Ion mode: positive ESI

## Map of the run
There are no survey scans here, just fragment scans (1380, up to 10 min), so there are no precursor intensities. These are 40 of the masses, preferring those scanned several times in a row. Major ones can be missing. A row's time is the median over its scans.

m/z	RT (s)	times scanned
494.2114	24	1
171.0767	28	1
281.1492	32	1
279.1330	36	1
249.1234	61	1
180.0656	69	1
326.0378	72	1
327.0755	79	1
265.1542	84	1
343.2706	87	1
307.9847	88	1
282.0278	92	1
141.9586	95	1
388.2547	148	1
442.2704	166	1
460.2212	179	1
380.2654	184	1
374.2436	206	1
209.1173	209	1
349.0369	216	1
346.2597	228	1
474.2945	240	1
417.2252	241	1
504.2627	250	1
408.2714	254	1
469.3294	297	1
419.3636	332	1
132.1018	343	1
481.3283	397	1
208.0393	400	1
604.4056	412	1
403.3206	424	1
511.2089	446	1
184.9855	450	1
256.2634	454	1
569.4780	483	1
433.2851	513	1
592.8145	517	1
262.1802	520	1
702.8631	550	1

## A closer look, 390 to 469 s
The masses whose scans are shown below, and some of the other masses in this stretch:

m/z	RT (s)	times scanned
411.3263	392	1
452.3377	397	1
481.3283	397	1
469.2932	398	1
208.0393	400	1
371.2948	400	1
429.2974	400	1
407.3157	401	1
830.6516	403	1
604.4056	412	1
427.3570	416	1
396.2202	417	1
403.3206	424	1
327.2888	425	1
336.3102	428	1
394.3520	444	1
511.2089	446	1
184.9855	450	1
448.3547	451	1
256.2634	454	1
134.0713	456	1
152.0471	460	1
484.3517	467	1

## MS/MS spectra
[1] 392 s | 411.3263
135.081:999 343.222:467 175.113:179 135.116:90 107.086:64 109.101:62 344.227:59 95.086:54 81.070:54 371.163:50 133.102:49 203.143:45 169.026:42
Ion formula C28H43O2+; adduct and structure open. Confidence 0.92.

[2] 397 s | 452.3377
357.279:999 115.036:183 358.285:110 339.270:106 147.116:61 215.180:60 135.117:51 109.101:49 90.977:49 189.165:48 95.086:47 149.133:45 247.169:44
C26H46NO5+; most likely C26H42O5 as [M+NH4]+. No structure assigned. Confidence 0.93. Likely class: Steroids and steroid derivatives.
Ranked candidates for C26H42O5 [M+NH4]+: CC(=O)OC1CCC2(C)C(CCC3C2CC(O)C2(C)C(C(C)CCC(=O)O)CCC32)C1 25%; CC(=O)OC1CCC2(C)C(C1)CC(O)C1C2CCC2(C)C(C(C)CCC(=O)O)CCC12 13%; CC(=O)OC1CC2CC(O)CCC2(C)C2CCC3(C)C(C(C)CCC(=O)O)CCC3C12 13%; CC(=O)OC1CC2C(CCC3CC(O)CCC32C)C2CCC(C(C)CCC(=O)O)C12C 7%; other 42%

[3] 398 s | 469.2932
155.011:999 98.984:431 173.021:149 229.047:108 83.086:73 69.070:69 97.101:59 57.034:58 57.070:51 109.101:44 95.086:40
[M+H]+ of LPG O-16:1, C22H45O8P. Confidence 0.93.

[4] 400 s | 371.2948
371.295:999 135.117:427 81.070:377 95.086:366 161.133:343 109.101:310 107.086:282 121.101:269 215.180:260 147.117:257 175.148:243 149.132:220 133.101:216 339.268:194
Ion formula C25H39O2+; adduct and structure open. Confidence 1.00. Likely class: Steroids and steroid derivatives.

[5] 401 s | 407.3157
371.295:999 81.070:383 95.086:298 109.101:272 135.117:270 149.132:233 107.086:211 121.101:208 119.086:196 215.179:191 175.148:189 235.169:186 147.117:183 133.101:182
Putatively Methyl Deoxycholate (C25H42O4, [M+H]+): COC(=O)CCC(C)C1CCC2C3CCC4CC(O)CCC4(C)C3CC(O)C12C. (Steroids and steroid derivatives)

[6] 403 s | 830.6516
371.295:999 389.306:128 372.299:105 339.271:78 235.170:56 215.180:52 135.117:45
Comes out with scan 5, and together they fit one molecule, C25H42O4, as [M+H]+ there and [2M+NH4]+ here. The ion is then C50H88NO8+.

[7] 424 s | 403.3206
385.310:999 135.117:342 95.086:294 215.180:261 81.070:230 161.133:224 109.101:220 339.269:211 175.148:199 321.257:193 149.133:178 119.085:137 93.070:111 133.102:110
Mass differences fit H2O to 385.310. [M+H-H2O]+ of C26H44O4; a weak lead is CCOC(=O)CCC(C)C1CCC2C3CC(O)C4CC(O)CCC4(C)C3CCC12C or something close to it. Confidence 0.52. Likely class: Steroids and steroid derivatives.
Ranked candidates: CCOC(=O)CCC(C)C1CCC2C3CC(O)C4CC(O)CCC4(C)C3CCC12C as [M+H-H2O]+ 42%; CCOC(=O)CCC(C)C1CCC2C3CC=C4CC(O)CCC4(C)C3CCC12C as [M+H]+ 16%; CCOC(=O)CCC(C)C1CCC2C3C(O)CC4CC(O)CCC4(C)C3CCC12C as [M+H-H2O]+ 12%; CCOC(=O)CCC(C)C1CCC2C3CCC4CC(O)CCC4(C)C3CC(O)C12C as [M+H-H2O]+ 6%; other 24%

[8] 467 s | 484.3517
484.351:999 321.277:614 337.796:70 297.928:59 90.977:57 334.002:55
Tentative composition C27H47N3NaO3+. Confidence 0.51.

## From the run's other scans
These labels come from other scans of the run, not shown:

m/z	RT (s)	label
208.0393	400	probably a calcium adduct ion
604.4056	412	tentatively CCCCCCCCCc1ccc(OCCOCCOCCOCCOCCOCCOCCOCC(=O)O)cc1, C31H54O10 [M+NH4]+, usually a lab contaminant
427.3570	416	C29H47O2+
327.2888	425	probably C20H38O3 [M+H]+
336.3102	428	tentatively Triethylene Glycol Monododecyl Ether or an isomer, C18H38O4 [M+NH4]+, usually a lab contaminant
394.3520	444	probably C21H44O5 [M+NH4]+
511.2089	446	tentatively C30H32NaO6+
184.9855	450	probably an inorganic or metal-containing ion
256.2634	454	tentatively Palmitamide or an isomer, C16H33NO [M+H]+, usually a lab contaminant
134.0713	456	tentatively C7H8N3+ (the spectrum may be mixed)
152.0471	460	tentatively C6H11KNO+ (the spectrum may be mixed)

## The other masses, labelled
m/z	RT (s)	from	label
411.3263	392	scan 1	C28H43O2+
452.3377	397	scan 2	probably C26H42O5 [M+NH4]+
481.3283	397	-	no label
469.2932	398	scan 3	LPG O-16:1, C22H45O8P [M+H]+
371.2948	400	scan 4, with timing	probably [M+H-2H2O]+ of the molecule that gives 407.3157 (putatively Methyl Deoxycholate)
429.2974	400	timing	probably [M+Na]+ of the molecule that gives 407.3157 (putatively Methyl Deoxycholate)
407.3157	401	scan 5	putatively Methyl Deoxycholate, C25H42O4 [M+H]+
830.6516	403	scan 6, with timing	probably [2M+NH4]+ of the molecule that gives 407.3157 (putatively Methyl Deoxycholate)
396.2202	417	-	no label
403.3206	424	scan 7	tentatively CCOC(=O)CCC(C)C1CCC2C3CC(O)C4CC(O)CCC4(C)C3CCC12C or an isomer, C26H44O4 [M+H-H2O]+
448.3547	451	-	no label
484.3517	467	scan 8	tentatively C27H47N3NaO3+

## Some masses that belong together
- At 401 s, 4 masses probably come from one molecule, putatively Methyl Deoxycholate (C25H42O4): 407.3157 [M+H]+, 429.2974 [M+Na]+, 371.2948 [M+H-2H2O]+ and 830.6516 [2M+NH4]+.